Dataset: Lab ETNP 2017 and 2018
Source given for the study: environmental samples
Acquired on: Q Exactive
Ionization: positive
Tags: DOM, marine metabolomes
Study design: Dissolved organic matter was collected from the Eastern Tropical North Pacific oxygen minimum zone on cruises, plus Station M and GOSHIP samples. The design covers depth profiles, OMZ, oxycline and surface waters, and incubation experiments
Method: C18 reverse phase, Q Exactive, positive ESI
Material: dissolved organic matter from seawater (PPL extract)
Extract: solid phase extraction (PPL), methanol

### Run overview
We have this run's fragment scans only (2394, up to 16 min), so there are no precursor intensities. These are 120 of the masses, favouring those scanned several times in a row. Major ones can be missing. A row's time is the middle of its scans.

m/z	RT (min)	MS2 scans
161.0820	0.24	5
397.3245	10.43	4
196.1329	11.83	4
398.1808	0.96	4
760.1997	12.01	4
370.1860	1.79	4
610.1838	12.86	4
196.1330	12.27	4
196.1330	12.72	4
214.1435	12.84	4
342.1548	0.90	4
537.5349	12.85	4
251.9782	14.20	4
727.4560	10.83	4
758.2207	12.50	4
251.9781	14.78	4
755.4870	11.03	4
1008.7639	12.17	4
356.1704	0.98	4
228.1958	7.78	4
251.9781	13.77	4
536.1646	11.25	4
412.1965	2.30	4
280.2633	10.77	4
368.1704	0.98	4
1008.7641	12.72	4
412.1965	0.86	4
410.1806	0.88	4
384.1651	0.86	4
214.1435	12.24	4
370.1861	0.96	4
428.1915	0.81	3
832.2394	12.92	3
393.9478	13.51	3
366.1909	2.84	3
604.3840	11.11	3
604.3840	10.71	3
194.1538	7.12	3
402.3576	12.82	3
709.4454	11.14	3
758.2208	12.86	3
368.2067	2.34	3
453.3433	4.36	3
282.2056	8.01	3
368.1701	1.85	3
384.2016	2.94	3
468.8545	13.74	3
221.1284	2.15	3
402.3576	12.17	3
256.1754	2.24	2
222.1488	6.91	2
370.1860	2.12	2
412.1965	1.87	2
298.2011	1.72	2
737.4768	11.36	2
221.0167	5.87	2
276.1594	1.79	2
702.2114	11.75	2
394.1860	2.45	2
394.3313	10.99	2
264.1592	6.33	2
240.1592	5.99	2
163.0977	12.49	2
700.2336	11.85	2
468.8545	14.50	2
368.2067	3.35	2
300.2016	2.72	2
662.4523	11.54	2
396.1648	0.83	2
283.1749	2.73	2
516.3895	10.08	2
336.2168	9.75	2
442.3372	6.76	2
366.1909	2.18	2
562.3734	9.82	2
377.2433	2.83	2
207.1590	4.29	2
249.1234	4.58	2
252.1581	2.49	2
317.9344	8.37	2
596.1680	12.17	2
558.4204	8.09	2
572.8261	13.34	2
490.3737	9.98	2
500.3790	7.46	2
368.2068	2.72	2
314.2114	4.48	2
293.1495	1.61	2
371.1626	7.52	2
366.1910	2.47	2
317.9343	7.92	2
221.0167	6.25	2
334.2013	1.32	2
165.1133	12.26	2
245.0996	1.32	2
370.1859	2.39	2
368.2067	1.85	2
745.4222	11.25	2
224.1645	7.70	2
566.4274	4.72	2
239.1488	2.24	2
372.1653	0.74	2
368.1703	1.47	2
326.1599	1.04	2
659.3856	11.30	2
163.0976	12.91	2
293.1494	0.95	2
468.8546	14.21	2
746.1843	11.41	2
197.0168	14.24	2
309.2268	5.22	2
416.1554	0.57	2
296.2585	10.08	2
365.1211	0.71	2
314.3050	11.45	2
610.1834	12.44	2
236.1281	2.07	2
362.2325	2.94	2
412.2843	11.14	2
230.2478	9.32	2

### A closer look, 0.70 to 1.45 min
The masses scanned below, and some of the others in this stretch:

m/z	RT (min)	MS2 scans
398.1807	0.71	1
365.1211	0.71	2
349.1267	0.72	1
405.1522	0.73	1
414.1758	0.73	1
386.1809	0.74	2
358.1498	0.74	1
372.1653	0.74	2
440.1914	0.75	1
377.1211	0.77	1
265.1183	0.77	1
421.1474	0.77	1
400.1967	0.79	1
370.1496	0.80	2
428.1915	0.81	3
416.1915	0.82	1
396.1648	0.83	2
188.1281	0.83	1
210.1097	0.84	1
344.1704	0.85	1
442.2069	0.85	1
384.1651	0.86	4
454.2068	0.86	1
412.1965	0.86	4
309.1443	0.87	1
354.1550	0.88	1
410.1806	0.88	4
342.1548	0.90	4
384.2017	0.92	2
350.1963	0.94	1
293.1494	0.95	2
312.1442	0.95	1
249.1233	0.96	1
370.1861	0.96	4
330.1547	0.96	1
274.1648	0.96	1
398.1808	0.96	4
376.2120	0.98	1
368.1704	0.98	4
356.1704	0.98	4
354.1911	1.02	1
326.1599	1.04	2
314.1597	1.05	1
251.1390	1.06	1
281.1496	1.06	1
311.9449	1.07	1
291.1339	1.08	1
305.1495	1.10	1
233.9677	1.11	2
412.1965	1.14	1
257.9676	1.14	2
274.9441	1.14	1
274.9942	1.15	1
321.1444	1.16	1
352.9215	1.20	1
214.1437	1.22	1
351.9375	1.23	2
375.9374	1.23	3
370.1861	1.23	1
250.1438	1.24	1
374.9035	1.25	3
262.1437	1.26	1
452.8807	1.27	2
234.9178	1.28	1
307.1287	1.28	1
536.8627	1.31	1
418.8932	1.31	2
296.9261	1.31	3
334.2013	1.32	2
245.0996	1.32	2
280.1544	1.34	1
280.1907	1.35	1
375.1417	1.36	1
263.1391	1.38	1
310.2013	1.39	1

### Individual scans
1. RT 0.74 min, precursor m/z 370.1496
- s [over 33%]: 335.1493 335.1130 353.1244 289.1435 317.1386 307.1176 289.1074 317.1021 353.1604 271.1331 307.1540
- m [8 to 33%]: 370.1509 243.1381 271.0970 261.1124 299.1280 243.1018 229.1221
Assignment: C17H24NO8+; most likely C17H20O8 as [M+NH4]+. No structure assigned.
Peak formulas, by exact mass:
- 229.1221 C15H17O2+ (C2H7NO6 lost)
- 243.1018 C15H15O3+
- 243.1381 C16H19O2+ (CH5NO6 lost)
- 261.1124 C15H17O4+ (C2H7NO4 lost)
- 271.0970 C16H15O4+
- 289.1074 C16H17O5+
- 307.1176 C16H19O6+ (CH5NO2 lost)
- 317.1021 C17H17O6+ (2 H2O + NH3 lost)
- 335.1130 C17H19O7+ (H2O + NH3 lost)
- 370.1509 C17H24NO8+ precursor

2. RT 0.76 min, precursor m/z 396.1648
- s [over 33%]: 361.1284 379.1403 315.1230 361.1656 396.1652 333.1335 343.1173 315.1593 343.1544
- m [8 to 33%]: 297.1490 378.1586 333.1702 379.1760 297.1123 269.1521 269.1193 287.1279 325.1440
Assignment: C19H26NO8+; most likely C19H22O8 as [M+NH4]+. No structure assigned.

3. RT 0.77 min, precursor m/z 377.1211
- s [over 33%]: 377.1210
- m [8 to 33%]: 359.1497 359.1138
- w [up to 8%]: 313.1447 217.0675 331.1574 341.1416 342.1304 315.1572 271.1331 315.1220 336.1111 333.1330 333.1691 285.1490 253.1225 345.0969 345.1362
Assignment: The ion is C17H22NaO8+. This ion alone may not settle the call.

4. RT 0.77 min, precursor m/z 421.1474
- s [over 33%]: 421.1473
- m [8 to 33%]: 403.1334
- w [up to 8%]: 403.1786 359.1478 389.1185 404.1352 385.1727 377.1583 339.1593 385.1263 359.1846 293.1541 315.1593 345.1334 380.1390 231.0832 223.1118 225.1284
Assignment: Neutral losses: 2 H2O to 385.1263, CO2 to 377.1583.

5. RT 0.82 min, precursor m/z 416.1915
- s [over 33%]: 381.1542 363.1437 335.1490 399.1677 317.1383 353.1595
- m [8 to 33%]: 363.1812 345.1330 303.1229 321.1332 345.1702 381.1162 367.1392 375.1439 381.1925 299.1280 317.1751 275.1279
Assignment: C19H30NO9+; most likely C19H26O9 as [M+NH4]+. No structure assigned.
Peak formulas, by exact mass:
- 275.1279 C16H19O4+
- 299.1280 C18H19O4+
- 303.1229 C17H19O5+
- 317.1383 C18H21O5+
- 321.1332 C17H21O6+
- 335.1490 C18H23O6+
- 345.1330 C19H21O6+
- 353.1595 C18H25O7+ (CH5NO2 lost)
- 363.1437 C19H23O7+ (2 H2O + NH3 lost)
- 367.1392 C18H23O8+
- 381.1542 C19H25O8+ (H2O + NH3 lost)

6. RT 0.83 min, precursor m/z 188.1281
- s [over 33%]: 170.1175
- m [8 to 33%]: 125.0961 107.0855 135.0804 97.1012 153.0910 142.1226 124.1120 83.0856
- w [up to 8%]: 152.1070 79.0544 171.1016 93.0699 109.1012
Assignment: [M+H]+ of C9H17NO3; best candidate, uncertain: 9-amino-9-oxononanoic acid, NC(=O)CCCCCCCC(=O)O. Likely class: Fatty Acyls.
Peak formulas, by exact mass:
- 79.0544 C6H7+
- 83.0856 C6H11+ (C3H7NO3 lost)
- 97.1012 C7H13+ (C2H5NO3 lost)
- 107.0855 C8H11+
- 124.1120 C8H14N+ (CH2O2 + H2O lost)
- 125.0961 C8H13O+ (CH5NO2 lost)
- 135.0804 C9H11O+ (2 H2O + NH3 lost)
- 142.1226 C8H16NO+ (CH2O2 lost)
- 152.1070 C9H14NO+ (2 H2O lost)
- 153.0910 C9H13O2+ (H2O + NH3 lost)
- 170.1175 C9H16NO2+ (H2O lost)
Structure candidates for C9H17NO3 [M+H]+, most likely first:
- 9-amino-9-oxononanoic acid, NC(=O)CCCCCCCC(=O)O 53%
- 8-amino-7-oxononanoic acid, CC(N)C(=O)CCCCCC(=O)O 7%
- 8-amino-2-methyl-8-oxooctanoic acid, CC(CCCCCC(N)=O)C(=O)O 5%
- none of these 35%

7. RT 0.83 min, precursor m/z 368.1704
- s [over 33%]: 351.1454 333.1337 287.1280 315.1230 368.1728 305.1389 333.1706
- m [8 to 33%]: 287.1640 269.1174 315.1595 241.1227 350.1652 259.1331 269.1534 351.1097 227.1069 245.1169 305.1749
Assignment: Neutral losses: H2O + NH3 to 333.1337.

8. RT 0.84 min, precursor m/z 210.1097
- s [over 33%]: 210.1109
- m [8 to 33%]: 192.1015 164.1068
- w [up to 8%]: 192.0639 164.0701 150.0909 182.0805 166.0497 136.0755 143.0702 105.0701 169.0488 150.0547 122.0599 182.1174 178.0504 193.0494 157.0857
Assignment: Appears at about the same time as scan 6, and together they fit one molecule, C9H17NO3, as [M+H]+ there and [M+Na]+ here. So this ion is probably C9H17NNaO3+.

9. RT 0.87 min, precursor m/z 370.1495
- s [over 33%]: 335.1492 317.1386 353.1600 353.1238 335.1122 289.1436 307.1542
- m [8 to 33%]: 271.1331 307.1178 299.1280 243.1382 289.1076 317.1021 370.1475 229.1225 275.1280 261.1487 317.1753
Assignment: C17H24NO8+; most likely C17H20O8 as [M+NH4]+. No structure assigned.

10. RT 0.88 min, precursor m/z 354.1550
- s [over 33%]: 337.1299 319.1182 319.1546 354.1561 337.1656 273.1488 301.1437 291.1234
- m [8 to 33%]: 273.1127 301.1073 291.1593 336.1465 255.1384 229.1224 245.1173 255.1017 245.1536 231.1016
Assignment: The ion is C17H24NO7+.

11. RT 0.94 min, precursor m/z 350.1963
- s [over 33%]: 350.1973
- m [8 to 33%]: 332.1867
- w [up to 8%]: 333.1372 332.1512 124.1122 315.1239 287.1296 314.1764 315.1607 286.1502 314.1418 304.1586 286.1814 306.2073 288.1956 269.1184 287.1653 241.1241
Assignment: Tentative composition C19H28NO5+.

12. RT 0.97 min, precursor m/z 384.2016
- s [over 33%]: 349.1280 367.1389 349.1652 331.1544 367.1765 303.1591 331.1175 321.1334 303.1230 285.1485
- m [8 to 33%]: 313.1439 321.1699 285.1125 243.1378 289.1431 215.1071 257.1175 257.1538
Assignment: C19H30NO7+; most likely C19H26O7 as [M+NH4]+. No structure assigned.
Peak formulas, by exact mass:
- 243.1378 C16H19O2+
- 257.1175 C16H17O3+
- 257.1538 C17H21O2+
- 285.1125 C17H17O4+
- 285.1485 C18H21O3+
- 289.1431 C17H21O4+
- 303.1230 C17H19O5+
- 303.1591 C18H23O4+
- 313.1439 C19H21O4+
- 321.1334 C17H21O6+
- 321.1699 C18H25O5+ (CH5NO2 lost)
- 331.1544 C19H23O5+ (2 H2O + NH3 lost)
- 349.1652 C19H25O6+ (H2O + NH3 lost)

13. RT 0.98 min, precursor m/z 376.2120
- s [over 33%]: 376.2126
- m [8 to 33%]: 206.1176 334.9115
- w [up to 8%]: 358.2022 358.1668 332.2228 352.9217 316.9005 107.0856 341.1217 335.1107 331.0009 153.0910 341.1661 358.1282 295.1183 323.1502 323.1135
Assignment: Tentative composition C21H30NO5+.

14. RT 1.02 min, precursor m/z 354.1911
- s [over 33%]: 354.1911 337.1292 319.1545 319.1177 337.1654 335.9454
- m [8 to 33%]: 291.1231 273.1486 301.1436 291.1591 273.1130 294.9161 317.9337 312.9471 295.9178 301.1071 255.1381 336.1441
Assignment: C18H28NO6+; most likely C18H24O6 as [M+NH4]+. No structure assigned.
Peak formulas, by exact mass:
- 255.1381 C17H19O2+
- 273.1130 C16H17O4+
- 273.1486 C17H21O3+
- 291.1231 C16H19O5+
- 291.1591 C17H23O4+ (CH5NO2 lost)
- 301.1436 C18H21O4+ (2 H2O + NH3 lost)
- 319.1545 C18H23O5+ (H2O + NH3 lost)
- 337.1654 C18H25O6+ (NH3 lost)
- 354.1911 C18H28NO6+ precursor

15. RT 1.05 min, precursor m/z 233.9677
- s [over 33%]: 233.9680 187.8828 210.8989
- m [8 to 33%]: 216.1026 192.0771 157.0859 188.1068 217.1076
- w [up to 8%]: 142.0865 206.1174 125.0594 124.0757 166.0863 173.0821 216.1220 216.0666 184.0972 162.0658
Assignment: Not annotated.

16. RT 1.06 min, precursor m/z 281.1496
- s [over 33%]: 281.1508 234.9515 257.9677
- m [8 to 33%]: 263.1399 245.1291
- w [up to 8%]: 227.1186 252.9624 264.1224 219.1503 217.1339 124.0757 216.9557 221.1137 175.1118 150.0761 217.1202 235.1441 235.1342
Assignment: Tentative composition C14H21N2O4+. This ion alone may not settle the call.

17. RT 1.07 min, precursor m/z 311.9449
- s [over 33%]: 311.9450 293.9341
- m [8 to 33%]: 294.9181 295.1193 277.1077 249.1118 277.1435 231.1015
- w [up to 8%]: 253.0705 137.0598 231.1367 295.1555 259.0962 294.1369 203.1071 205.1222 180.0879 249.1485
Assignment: Neutral losses: NH3 to 294.9181, H2O to 293.9341.

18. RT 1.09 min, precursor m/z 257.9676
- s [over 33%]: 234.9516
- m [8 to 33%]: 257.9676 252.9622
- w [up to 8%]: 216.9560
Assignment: Likely inorganic or metal-containing ion.

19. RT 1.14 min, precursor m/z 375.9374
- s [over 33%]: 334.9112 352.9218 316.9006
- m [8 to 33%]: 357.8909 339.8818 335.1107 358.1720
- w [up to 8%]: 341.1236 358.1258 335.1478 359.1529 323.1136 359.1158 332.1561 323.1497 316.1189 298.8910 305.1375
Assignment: Likely inorganic or metal-containing ion.

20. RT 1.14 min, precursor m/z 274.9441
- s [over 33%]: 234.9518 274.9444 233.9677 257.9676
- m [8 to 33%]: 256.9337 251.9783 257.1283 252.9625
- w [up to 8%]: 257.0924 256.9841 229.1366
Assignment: Likely inorganic or metal-containing ion.

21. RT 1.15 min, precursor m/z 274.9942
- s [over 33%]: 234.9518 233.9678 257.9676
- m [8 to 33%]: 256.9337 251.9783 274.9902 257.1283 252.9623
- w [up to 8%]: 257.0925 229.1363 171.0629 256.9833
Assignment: Likely inorganic or metal-containing ion.

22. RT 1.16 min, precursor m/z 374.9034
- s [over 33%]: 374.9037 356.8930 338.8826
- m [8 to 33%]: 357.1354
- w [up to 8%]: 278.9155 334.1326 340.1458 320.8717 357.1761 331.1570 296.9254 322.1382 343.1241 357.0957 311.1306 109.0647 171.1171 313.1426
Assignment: Likely inorganic or metal-containing ion.

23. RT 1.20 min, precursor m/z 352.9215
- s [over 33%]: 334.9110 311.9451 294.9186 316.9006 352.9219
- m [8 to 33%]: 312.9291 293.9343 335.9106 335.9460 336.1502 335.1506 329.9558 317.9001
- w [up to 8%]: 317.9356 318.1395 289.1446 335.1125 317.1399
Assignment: Likely inorganic or metal-containing ion.

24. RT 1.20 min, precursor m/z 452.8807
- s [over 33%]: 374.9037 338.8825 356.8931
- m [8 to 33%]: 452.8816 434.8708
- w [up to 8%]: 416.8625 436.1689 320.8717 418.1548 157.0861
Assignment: Likely inorganic or metal-containing ion.

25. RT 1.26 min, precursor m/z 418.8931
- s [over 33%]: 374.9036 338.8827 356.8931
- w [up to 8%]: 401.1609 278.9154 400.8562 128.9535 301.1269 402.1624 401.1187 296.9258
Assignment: Likely inorganic or metal-containing ion.

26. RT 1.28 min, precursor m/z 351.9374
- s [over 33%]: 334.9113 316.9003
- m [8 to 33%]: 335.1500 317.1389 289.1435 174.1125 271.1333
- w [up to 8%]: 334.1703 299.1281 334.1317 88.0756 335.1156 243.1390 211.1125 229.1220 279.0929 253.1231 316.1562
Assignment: Neutral losses: NH3 to 334.9113, H2O + NH3 to 316.9003. By mass alone: 88.0756 C4H10NO+.

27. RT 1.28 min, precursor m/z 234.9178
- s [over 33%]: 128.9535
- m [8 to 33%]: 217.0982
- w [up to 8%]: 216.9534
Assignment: Likely inorganic or metal-containing ion.

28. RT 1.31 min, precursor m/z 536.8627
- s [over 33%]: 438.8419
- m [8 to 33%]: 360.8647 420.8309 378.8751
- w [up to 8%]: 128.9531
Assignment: Likely inorganic or metal-containing ion.

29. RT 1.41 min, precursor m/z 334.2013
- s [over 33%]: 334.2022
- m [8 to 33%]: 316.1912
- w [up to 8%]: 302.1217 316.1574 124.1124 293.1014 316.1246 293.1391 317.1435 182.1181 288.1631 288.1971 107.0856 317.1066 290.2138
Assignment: C19H28NO4+; most likely C19H27NO4 as [M+H]+. No structure assigned.
Peak formulas, by exact mass:
- 107.0856 C8H11+
- 124.1124 C8H14N+
- 182.1181 C10H16NO2+ (C9H12O2 lost)
- 316.1912 C19H26NO3+ (H2O lost)
- 334.2022 C19H28NO4+ precursor

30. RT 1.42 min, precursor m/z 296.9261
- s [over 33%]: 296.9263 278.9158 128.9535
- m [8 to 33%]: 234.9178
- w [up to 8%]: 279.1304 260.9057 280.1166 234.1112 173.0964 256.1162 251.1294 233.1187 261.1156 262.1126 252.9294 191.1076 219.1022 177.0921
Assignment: Likely inorganic or metal-containing ion.

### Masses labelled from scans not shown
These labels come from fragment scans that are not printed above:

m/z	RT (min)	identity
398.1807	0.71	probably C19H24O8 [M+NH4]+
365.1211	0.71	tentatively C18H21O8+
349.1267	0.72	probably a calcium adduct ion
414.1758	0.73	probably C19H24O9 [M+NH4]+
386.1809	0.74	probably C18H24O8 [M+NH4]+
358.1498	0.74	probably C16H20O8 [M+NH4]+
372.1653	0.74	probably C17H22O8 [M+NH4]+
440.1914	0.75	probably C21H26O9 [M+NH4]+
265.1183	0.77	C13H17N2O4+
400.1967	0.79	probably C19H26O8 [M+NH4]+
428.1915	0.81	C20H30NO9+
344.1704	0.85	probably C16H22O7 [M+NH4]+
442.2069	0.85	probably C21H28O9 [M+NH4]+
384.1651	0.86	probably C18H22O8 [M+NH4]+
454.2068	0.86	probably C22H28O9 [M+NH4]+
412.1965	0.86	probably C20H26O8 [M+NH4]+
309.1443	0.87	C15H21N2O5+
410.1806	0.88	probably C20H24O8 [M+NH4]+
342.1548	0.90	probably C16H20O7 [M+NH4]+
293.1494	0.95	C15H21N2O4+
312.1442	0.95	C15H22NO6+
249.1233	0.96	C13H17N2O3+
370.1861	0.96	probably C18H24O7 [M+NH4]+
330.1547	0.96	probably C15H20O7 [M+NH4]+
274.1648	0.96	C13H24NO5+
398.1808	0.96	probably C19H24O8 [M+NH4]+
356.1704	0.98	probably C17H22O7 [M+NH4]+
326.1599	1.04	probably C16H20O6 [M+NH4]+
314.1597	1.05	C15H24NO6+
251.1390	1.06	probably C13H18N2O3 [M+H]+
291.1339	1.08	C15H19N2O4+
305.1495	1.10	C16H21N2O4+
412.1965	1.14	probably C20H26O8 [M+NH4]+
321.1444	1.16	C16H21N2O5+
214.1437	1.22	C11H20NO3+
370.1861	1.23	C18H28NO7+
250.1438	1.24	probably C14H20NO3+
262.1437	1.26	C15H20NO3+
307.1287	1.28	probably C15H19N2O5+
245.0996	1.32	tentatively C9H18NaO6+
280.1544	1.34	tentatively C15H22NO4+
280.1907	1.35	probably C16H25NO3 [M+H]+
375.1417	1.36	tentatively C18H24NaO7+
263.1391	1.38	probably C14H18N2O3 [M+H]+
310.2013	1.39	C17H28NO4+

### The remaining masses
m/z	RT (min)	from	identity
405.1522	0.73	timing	probably [M+Na]+ of the molecule that gives 400.1967 (C19H26O8)
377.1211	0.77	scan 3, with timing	probably [M+Na]+ of the molecule that gives 372.1653 (C17H22O8)
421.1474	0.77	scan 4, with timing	probably [M+Na]+ of the molecule that gives 416.1915 (C19H26O9)
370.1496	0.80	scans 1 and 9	probably C17H20O8 [M+NH4]+
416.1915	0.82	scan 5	probably C19H26O9 [M+NH4]+
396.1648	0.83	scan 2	probably C19H22O8 [M+NH4]+
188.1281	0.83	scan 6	tentatively 9-amino-9-oxononanoic acid, C9H17NO3 [M+H]+
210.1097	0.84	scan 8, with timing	probably [M+Na]+ of the molecule that gives 188.1281 (tentatively 9-amino-9-oxononanoic acid)
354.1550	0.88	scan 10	probably C17H24NO7+
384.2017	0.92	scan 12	probably C19H26O7 [M+NH4]+
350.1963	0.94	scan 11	tentatively C19H28NO5+
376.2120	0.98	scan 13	tentatively C21H30NO5+
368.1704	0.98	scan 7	not assigned
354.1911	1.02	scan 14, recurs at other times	probably C18H24O6 [M+NH4]+ (perhaps background, or a peak's tail)
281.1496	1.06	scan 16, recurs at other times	tentatively C14H21N2O4+ (perhaps background, or a peak's tail)
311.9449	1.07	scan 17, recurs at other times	not assigned (perhaps background, or a peak's tail)
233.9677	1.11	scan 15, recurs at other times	not assigned (perhaps background, or a peak's tail)
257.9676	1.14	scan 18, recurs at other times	probably an inorganic or metal-containing ion (perhaps background, or a peak's tail)
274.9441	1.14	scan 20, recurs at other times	probably an inorganic or metal-containing ion (perhaps background, or a peak's tail)
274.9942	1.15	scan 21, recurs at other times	probably an inorganic or metal-containing ion (perhaps background, or a peak's tail)
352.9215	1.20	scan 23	probably an inorganic or metal-containing ion
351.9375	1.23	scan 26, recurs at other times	not assigned (perhaps background, or a peak's tail)
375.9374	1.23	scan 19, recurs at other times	probably an inorganic or metal-containing ion (perhaps background, or a peak's tail)
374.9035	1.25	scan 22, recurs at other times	probably an inorganic or metal-containing ion (perhaps background, or a peak's tail)
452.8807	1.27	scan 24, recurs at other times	probably an inorganic or metal-containing ion (perhaps background, or a peak's tail)
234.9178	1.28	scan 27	probably an inorganic or metal-containing ion
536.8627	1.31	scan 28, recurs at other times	probably an inorganic or metal-containing ion (perhaps background, or a peak's tail)
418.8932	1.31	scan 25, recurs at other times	probably an inorganic or metal-containing ion (perhaps background, or a peak's tail)
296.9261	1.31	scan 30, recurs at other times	probably an inorganic or metal-containing ion (perhaps background, or a peak's tail)
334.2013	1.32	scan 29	probably C19H27NO4 [M+H]+

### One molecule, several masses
- At 0.74 min, 2 masses probably come from one molecule, C17H22O8: 372.1653 [M+NH4]+ and 377.1211 [M+Na]+.
- At 0.79 min, 2 masses probably come from one molecule, C19H26O8: 400.1967 [M+NH4]+ and 405.1522 [M+Na]+.
- At 0.82 min, 2 masses probably come from one molecule, C19H26O9: 416.1915 [M+NH4]+ and 421.1474 [M+Na]+.
- At 0.83 min, 2 masses probably come from one molecule, tentatively 9-amino-9-oxononanoic acid (C9H17NO3): 188.1281 [M+H]+ and 210.1097 [M+Na]+.